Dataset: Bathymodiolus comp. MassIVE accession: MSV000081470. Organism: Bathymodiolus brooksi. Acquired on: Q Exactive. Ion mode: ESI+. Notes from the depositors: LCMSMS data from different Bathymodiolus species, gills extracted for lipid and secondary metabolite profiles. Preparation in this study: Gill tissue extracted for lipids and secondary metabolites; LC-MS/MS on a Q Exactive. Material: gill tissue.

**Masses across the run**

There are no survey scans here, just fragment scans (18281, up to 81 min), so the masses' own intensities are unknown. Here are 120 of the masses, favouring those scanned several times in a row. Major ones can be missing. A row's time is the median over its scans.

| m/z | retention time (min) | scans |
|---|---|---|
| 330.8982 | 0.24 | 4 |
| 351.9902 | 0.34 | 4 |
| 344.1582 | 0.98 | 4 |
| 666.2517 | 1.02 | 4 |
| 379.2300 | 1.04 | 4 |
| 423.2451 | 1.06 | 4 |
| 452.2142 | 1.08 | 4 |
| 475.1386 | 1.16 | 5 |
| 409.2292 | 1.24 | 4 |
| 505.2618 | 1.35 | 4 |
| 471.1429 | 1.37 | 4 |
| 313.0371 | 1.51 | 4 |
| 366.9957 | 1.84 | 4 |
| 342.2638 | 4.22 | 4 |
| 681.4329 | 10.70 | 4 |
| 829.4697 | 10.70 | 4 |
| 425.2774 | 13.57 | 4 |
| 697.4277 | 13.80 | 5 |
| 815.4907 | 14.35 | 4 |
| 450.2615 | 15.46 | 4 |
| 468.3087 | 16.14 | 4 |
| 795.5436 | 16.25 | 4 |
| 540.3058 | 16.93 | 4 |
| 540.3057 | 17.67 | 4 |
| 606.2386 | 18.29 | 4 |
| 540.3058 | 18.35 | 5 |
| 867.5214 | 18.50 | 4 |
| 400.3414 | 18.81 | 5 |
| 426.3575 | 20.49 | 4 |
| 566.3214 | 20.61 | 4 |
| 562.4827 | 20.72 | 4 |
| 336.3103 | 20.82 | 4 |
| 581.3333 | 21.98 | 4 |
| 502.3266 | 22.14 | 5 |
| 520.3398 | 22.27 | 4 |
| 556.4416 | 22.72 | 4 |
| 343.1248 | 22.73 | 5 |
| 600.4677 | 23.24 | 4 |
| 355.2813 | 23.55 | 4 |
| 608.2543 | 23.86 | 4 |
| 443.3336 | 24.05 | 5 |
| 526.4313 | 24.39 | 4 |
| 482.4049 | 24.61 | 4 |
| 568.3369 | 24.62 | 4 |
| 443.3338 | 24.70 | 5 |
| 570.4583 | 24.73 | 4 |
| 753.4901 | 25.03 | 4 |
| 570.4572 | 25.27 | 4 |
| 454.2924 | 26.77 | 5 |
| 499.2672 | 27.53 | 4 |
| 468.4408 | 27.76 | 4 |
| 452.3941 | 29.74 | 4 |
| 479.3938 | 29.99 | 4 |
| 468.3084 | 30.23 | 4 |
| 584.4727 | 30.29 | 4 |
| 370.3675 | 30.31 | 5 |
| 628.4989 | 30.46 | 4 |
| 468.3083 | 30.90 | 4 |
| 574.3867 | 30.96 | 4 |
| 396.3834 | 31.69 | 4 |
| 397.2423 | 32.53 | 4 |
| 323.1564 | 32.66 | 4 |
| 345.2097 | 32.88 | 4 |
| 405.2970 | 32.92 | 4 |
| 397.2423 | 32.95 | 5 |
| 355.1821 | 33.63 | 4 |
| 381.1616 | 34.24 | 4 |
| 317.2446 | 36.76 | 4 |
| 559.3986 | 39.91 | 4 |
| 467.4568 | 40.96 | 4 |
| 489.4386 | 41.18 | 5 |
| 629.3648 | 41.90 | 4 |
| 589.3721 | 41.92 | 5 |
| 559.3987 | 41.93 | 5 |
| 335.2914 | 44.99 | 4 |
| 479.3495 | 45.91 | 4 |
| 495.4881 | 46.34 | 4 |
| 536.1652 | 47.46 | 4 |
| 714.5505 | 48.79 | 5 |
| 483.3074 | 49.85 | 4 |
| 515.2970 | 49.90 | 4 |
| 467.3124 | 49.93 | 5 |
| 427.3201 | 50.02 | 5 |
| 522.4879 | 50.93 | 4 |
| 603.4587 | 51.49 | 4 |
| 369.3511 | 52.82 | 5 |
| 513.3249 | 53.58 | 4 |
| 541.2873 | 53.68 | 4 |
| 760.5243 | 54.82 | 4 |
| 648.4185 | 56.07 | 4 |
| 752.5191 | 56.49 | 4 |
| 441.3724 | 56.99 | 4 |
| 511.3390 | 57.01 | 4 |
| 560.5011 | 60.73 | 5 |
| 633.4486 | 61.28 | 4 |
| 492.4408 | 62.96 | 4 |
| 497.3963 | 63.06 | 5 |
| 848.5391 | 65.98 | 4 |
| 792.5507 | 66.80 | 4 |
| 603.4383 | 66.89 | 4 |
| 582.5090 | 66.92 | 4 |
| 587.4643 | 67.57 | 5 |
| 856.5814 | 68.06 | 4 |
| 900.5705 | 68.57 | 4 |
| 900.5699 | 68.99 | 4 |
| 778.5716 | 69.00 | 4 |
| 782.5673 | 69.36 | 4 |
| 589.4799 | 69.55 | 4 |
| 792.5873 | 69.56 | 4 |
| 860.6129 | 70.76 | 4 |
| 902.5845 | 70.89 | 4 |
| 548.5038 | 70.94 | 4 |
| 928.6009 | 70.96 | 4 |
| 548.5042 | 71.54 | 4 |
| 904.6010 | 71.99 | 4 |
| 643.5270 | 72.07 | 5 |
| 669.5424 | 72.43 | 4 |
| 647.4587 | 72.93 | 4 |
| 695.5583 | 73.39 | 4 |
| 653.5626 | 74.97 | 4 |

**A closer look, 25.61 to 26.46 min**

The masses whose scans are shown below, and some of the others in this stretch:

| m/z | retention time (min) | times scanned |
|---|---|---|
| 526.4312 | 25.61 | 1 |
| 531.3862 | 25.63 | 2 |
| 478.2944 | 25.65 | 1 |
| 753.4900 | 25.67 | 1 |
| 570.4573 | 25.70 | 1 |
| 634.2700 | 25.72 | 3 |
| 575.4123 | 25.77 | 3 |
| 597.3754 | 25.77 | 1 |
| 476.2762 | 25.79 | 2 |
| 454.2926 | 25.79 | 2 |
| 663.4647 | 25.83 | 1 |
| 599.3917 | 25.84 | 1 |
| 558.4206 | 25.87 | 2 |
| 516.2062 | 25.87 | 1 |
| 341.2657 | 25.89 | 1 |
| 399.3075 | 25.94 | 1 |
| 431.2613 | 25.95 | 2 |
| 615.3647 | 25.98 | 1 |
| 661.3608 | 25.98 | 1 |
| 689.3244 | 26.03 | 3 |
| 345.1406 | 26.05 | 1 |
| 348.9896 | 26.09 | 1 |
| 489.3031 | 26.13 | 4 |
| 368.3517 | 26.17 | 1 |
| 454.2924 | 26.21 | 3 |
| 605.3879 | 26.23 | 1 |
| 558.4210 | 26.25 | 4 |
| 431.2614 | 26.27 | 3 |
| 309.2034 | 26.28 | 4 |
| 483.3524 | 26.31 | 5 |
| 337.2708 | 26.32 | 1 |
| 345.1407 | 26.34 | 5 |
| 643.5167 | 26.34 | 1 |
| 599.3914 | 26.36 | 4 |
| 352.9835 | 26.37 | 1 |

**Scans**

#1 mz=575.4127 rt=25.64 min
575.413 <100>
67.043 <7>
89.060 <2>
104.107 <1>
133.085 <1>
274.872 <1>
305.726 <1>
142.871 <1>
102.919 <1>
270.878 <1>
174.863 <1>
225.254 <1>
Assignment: Tentative composition C29H60NaO9+. Another ion of the same compound would help confirm this.

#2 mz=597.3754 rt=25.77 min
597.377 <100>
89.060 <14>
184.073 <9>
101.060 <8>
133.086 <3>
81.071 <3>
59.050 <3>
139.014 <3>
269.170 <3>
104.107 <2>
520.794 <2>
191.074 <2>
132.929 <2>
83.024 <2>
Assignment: Small ions: 139.014 C5H3N2O3+, 104.107 C5H14NO+, 101.060 C5H9O2+, 89.060 C4H9O2+, 83.024 C3H3N2O+.

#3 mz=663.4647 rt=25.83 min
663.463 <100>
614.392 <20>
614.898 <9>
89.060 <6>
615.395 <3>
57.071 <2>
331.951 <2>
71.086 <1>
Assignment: Small ions: 89.060 C4H9O2+, 71.086 C5H11+.

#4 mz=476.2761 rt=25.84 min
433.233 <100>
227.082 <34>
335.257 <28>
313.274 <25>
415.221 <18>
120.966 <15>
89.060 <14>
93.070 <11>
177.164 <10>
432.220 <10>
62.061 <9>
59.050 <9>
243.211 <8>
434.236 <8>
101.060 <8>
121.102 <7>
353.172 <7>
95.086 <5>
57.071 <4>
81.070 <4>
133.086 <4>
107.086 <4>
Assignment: Tentatively the lipid LPE 16:0 (C21H44NO7P, [M+Na]+).
Peak formulas, by exact mass: m/z 57.071 C4H9+; m/z 59.050 C3H7O+; m/z 62.061 C2H8NO+; m/z 89.060 C4H9O2+; m/z 93.070 C7H9+; m/z 95.086 C7H11+; m/z 101.060 C5H9O2+; m/z 121.102 C9H13+; m/z 177.164 C13H21+; m/z 227.082 C9H17NaO3P+; m/z 243.211 C18H27+; m/z 313.274 C19H37O3+; m/z 335.257 C19H36NaO3+; m/z 353.172 C15H30O7P+; m/z 433.233 C19H39NaO7P+

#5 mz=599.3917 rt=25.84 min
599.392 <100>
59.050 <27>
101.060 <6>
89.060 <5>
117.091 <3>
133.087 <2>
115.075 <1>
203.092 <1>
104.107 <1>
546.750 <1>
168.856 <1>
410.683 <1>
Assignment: Small ions: 133.087 C6H13O3+, 117.091 C6H13O2+, 101.060 C5H9O2+, 89.060 C4H9O2+.

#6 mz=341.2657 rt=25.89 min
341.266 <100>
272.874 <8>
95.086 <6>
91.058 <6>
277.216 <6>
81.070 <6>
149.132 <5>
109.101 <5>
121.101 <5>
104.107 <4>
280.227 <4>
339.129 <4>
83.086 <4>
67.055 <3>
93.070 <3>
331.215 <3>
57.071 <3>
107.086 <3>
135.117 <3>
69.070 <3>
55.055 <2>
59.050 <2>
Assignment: Tentative composition C18H38NaO4+.
Peak formulas, by exact mass: m/z 55.055 C4H7+; m/z 57.071 C4H9+; m/z 59.050 C3H7O+; m/z 67.055 C5H7+; m/z 69.070 C5H9+; m/z 81.070 C6H9+; m/z 83.086 C6H11+; m/z 93.070 C7H9+; m/z 95.086 C7H11+; m/z 107.086 C8H11+; m/z 109.101 C8H13+; m/z 121.101 C9H13+; m/z 135.117 C10H15+; m/z 149.132 C11H17+; m/z 341.266 precursor

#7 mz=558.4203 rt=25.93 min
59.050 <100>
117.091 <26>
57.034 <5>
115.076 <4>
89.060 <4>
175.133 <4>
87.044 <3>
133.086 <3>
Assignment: Tentatively PPG (9), CC(O)COC(C)COC(C)COC(C)COC(C)COC(C)COC(C)COC(C)COC(C)CO (C27H56O10, [M+NH4]+).
Peak formulas, by exact mass: m/z 57.034 C3H5O+; m/z 59.050 C3H7O+; m/z 89.060 C4H9O2+; m/z 115.076 C6H11O2+; m/z 117.091 C6H13O2+
Possible structures for C27H56O10 [M+NH4]+ (probability): PPG (9), CC(O)COC(C)COC(C)COC(C)COC(C)COC(C)COC(C)COC(C)COC(C)CO, p=0.58; something else, p=0.42

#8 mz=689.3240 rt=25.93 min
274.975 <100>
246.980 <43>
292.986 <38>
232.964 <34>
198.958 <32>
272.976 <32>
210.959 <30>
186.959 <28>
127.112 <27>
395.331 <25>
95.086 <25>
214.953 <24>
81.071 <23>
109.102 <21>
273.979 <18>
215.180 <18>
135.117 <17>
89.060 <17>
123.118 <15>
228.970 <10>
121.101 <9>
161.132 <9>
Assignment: Small ions: 135.117 C10H15+, 127.112 C8H15O+, 123.118 C9H15+, 121.101 C9H13+, 109.102 C8H13+, 95.086 C7H11+, 89.060 C4H9O2+, 81.071 C6H9+.

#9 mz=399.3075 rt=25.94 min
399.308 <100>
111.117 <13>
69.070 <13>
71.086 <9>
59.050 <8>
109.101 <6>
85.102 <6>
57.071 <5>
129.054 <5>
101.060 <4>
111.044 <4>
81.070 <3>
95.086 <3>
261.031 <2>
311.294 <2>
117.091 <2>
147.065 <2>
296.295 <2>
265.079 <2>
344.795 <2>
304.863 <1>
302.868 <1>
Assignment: Small ions: 117.091 C6H13O2+, 111.117 C8H15+, 111.044 C6H7O2+, 109.101 C8H13+, 101.060 C5H9O2+, 95.086 C7H11+, 85.102 C6H13+, 81.070 C6H9+, 71.086 C5H11+, 69.070 C5H9+, 57.071 C4H9+.

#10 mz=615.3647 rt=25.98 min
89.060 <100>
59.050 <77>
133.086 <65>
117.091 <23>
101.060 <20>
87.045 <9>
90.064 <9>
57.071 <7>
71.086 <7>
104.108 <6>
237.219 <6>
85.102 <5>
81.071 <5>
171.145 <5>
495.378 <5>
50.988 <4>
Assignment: Small ions: 133.086 C6H13O3+, 117.091 C6H13O2+, 104.108 C5H14NO+, 101.060 C5H9O2+, 89.060 C4H9O2+, 87.045 C4H7O2+, 85.102 C6H13+, 81.071 C6H9+.

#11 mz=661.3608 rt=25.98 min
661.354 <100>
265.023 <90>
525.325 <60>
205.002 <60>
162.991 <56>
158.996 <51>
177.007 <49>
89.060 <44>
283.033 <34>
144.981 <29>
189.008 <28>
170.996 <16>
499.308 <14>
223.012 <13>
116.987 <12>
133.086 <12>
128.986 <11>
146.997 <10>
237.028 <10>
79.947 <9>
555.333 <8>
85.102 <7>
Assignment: Mass differences fit C6H10O5 to 499.308. Small ions: 89.060 C4H9O2+, 85.102 C6H13+.

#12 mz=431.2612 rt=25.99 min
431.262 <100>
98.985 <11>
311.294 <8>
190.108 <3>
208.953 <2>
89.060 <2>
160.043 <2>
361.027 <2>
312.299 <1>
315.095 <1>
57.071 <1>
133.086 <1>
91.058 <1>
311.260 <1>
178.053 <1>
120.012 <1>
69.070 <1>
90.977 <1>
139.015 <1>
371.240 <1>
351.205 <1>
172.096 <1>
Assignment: Composition C20H40NaO8+; not identified further. Another ion of the same compound would help confirm this.

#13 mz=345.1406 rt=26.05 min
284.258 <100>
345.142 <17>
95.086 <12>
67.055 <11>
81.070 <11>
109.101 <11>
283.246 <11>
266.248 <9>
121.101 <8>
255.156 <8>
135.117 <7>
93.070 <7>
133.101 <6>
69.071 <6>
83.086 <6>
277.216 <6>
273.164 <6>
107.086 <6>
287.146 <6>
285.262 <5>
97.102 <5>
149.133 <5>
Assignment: Small ions: 121.101 C9H13+, 109.101 C8H13+, 107.086 C8H11+, 97.102 C7H13+, 95.086 C7H11+, 93.070 C7H9+, 83.086 C6H11+, 81.070 C6H9+, 69.071 C5H9+, 67.055 C5H7+.

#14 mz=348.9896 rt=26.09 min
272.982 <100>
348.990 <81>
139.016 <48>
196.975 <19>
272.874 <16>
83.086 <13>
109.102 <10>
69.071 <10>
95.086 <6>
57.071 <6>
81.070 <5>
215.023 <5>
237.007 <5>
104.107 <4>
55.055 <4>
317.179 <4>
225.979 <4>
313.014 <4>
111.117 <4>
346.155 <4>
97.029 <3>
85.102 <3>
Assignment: [M+Na]+ of C9H18Cl3O4P; probably Tris(1-chloro-2-propyl)phosphate, CC(CCl)OP(=O)(OC(C)CCl)OC(C)CCl or a near isomer.
Peak formulas, by exact mass: m/z 55.055 C4H7+; m/z 57.071 C4H9+; m/z 69.071 C5H9+; m/z 81.070 C6H9+; m/z 83.086 C6H11+; m/z 95.086 C7H11+; m/z 109.102 C8H13+; m/z 272.982 C6H13Cl2NaO4P+; m/z 348.990 precursor
Possible structures for C9H18Cl3O4P [M+Na]+ (probability): Tris(1-chloro-2-propyl)phosphate, CC(CCl)OP(=O)(OC(C)CCl)OC(C)CCl, p=0.25; bis(1-chloropropan-2-yl) 2-chloropropyl phosphate, CC(Cl)COP(=O)(OC(C)CCl)OC(C)CCl, p=0.06; Tris(2-chloropropyl) phosphate, CC(Cl)COP(=O)(OCC(C)Cl)OCC(C)Cl, p=0.06; Tris(3-chloropropyl) phosphate, O=P(OCCCCl)(OCCCCl)OCCCCl, p=0.05; something else, p=0.58

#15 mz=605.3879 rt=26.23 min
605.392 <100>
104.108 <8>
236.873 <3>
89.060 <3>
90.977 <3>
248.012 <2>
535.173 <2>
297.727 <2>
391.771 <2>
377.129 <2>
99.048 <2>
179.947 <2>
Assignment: Small ions: 104.108 C5H14NO+, 89.060 C4H9O2+.

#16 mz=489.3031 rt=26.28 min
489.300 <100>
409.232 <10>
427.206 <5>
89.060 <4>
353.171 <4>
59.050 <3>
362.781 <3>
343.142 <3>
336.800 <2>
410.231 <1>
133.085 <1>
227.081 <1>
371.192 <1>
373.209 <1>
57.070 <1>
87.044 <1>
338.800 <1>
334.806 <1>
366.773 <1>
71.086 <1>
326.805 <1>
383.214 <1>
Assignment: Small ions: 89.060 C4H9O2+, 87.044 C4H7O2+, 71.086 C5H11+, 59.050 C3H7O+, 57.070 C4H9+.

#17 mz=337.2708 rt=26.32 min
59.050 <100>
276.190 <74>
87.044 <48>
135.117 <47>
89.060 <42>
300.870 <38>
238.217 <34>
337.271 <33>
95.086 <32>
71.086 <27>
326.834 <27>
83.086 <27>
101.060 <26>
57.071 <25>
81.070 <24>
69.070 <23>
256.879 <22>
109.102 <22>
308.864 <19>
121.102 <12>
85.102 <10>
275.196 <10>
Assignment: Small ions: 135.117 C10H15+, 121.102 C9H13+, 109.102 C8H13+, 101.060 C5H9O2+, 95.086 C7H11+, 89.060 C4H9O2+, 87.044 C4H7O2+, 85.102 C6H13+, 83.086 C6H11+, 81.070 C6H9+, 71.086 C5H11+, 69.070 C5H9+.

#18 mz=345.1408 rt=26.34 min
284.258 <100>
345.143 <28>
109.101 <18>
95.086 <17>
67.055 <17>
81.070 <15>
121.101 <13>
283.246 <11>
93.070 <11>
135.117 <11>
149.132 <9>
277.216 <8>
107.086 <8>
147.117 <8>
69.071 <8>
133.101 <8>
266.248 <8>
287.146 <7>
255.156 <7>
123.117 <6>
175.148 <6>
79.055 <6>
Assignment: Small ions: 149.132 C11H17+, 147.117 C11H15+, 135.117 C10H15+, 123.117 C9H15+, 121.101 C9H13+, 109.101 C8H13+, 107.086 C8H11+, 95.086 C7H11+, 93.070 C7H9+, 81.070 C6H9+, 79.055 C6H7+, 69.071 C5H9+, 67.055 C5H7+.

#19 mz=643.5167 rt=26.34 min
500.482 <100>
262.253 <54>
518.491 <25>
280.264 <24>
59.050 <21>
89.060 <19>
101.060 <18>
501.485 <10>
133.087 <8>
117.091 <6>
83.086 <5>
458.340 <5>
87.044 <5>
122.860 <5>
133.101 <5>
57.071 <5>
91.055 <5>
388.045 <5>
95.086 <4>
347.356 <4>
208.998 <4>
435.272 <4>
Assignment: Composition C36H72N2O5P+; not identified further. Likely class: Sphingolipids.
Peak formulas, by exact mass: m/z 57.071 C4H9+; m/z 59.050 C3H7O+; m/z 83.086 C6H11+; m/z 87.044 C4H7O2+; m/z 91.055 C7H7+; m/z 95.086 C7H11+; m/z 101.060 C5H9O2+; m/z 117.091 C6H13O2+; m/z 133.101 C10H13+; m/z 262.253 C18H32N+; m/z 280.264 C18H34NO+; m/z 458.340 C25H49NO4P+

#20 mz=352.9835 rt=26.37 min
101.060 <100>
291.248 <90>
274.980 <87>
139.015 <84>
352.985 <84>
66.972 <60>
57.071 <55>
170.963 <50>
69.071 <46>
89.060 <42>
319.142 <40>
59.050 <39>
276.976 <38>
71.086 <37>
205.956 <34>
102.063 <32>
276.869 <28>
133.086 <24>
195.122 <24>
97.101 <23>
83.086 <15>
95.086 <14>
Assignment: Small ions: 133.086 C6H13O3+, 101.060 C5H9O2+, 97.101 C7H13+, 95.086 C7H11+, 89.060 C4H9O2+, 83.086 C6H11+, 71.086 C5H11+, 69.071 C5H9+, 59.050 C3H7O+.

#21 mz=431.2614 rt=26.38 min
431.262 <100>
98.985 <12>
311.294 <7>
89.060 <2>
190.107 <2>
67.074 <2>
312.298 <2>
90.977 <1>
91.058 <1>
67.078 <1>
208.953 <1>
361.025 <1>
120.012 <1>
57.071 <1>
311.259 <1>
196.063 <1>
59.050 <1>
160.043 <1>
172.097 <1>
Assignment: Composition C20H40NaO8+; not identified further. Another ion of the same compound would help confirm this.

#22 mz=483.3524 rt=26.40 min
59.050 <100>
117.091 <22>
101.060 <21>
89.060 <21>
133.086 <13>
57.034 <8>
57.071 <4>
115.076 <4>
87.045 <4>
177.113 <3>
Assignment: [M+H]+ of C24H50O9; probably PPG (8), CC(O)COC(C)COC(C)COC(C)COC(C)COC(C)COC(C)COC(C)CO or a near isomer.
Peak formulas, by exact mass: m/z 57.034 C3H5O+; m/z 57.071 C4H9+; m/z 59.050 C3H7O+; m/z 89.060 C4H9O2+; m/z 101.060 C5H9O2+; m/z 117.091 C6H13O2+; m/z 133.086 C6H13O3+
Possible structures for C24H50O9 [M+H]+ (probability): PPG (8), CC(O)COC(C)COC(C)COC(C)COC(C)COC(C)COC(C)COC(C)CO, p=0.25; CC(O)COC(C)COC(C)COC(C)COCC(C)OCC(C)OCC(C)OCC(C)O, p=0.12; something else, p=0.63

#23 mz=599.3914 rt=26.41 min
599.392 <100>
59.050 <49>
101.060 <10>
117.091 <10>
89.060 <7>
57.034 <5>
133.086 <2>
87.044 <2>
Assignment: Small ions: 117.091 C6H13O2+, 101.060 C5H9O2+, 89.060 C4H9O2+, 57.034 C3H5O+.

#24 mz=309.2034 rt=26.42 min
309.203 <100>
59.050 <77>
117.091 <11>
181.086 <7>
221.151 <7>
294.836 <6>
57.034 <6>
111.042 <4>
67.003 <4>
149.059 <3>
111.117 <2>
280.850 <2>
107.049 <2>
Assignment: Tentatively 2,2,4-Trimethyl-1,3-pentadienol diisobutyrate, CC(C)C(=O)OCC(C)(C)C(OC(=O)C(C)C)C(C)C (C16H30O4, [M+Na]+).
Peak formulas, by exact mass: m/z 57.034 C3H5O+; m/z 59.050 C3H7O+; m/z 111.042 C4H8NaO2+; m/z 117.091 C6H13O2+; m/z 221.151 C12H22NaO2+; m/z 309.203 precursor
Possible structures for C16H30O4 [M+Na]+ (probability): 2,2,4-Trimethyl-1,3-pentadienol diisobutyrate, CC(C)C(=O)OCC(C)(C)C(OC(=O)C(C)C)C(C)C, p=0.52; something else, p=0.48

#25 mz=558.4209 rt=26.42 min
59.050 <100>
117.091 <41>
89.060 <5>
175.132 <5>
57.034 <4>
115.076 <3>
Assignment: Tentatively PPG (9), CC(O)COC(C)COC(C)COC(C)COC(C)COC(C)COC(C)COC(C)COC(C)CO (C27H56O10, [M+NH4]+).
Peak formulas, by exact mass: m/z 59.050 C3H7O+; m/z 89.060 C4H9O2+; m/z 117.091 C6H13O2+; m/z 175.132 C9H19O3+
Possible structures for C27H56O10 [M+NH4]+ (probability): PPG (9), CC(O)COC(C)COC(C)COC(C)COC(C)COC(C)COC(C)COC(C)COC(C)CO, p=0.59; something else, p=0.41

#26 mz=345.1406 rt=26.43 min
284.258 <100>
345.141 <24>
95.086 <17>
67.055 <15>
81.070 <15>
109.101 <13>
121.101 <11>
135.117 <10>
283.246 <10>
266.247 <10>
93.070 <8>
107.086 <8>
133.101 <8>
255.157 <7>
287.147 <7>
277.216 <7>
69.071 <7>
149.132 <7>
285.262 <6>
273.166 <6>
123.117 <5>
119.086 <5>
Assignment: Small ions: 135.117 C10H15+, 133.101 C10H13+, 123.117 C9H15+, 121.101 C9H13+, 119.086 C9H11+, 109.101 C8H13+, 107.086 C8H11+, 95.086 C7H11+, 93.070 C7H9+, 81.070 C6H9+, 69.071 C5H9+, 67.055 C5H7+.

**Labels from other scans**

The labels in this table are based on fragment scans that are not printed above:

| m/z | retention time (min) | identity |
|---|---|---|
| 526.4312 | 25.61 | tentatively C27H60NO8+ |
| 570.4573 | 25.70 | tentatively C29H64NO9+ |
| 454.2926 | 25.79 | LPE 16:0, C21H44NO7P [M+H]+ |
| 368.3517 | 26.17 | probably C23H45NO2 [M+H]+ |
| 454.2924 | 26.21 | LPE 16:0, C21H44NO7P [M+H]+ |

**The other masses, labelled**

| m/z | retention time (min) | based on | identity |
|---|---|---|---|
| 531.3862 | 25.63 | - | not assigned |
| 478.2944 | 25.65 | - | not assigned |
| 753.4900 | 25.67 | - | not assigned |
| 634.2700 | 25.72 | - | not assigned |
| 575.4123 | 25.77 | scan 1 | tentatively C29H60NaO9+ |
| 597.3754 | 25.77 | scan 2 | not assigned |
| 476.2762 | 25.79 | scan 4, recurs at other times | tentatively LPE 16:0, C21H44NO7P [M+Na]+ (perhaps background, or a peak's tail) |
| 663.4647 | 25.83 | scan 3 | not assigned |
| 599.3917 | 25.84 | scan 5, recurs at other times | not assigned (perhaps background, or a peak's tail) |
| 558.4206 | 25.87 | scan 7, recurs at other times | tentatively PPG (9), C27H56O10 [M+NH4]+, usually a lab contaminant (perhaps background, or a peak's tail) |
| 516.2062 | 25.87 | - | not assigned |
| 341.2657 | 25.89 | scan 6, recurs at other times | tentatively C18H38NaO4+ (perhaps background, or a peak's tail) |
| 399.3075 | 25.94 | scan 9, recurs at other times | not assigned (perhaps background, or a peak's tail) |
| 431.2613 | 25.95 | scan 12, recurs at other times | probably C20H40NaO8+ (perhaps background, or a peak's tail) |
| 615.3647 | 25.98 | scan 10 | not assigned |
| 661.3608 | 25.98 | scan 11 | not assigned |
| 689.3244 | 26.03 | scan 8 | not assigned |
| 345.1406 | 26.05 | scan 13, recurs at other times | not assigned (perhaps background, or a peak's tail) |
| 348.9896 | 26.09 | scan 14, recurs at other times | likely Tris(1-chloro-2-propyl)phosphate or an isomer, C9H18Cl3O4P [M+Na]+, usually a lab contaminant (perhaps background, or a peak's tail) |
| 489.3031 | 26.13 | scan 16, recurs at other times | not assigned (perhaps background, or a peak's tail) |
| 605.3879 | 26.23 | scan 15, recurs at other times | not assigned (perhaps background, or a peak's tail) |
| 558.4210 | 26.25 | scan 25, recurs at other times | tentatively PPG (9), C27H56O10 [M+NH4]+, usually a lab contaminant (perhaps background, or a peak's tail) |
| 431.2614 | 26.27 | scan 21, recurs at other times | probably C20H40NaO8+ (perhaps background, or a peak's tail) |
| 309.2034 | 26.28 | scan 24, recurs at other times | tentatively 2,2,4-Trimethyl-1,3-pentadienol diisobutyrate, C16H30O4 [M+Na]+, usually a lab contaminant (perhaps background, or a peak's tail) |
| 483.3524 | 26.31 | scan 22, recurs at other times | likely PPG (8) or an isomer, C24H50O9 [M+H]+, usually a lab contaminant (perhaps background, or a peak's tail) |
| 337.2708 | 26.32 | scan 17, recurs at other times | not assigned (perhaps background, or a peak's tail) |
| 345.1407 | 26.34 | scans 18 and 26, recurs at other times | not assigned (perhaps background, or a peak's tail) |
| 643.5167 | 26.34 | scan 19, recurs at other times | C36H72N2O5P+ (perhaps background, or a peak's tail) |
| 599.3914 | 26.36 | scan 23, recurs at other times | not assigned (perhaps background, or a peak's tail) |
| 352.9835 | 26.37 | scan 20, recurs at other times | not assigned (perhaps background, or a peak's tail) |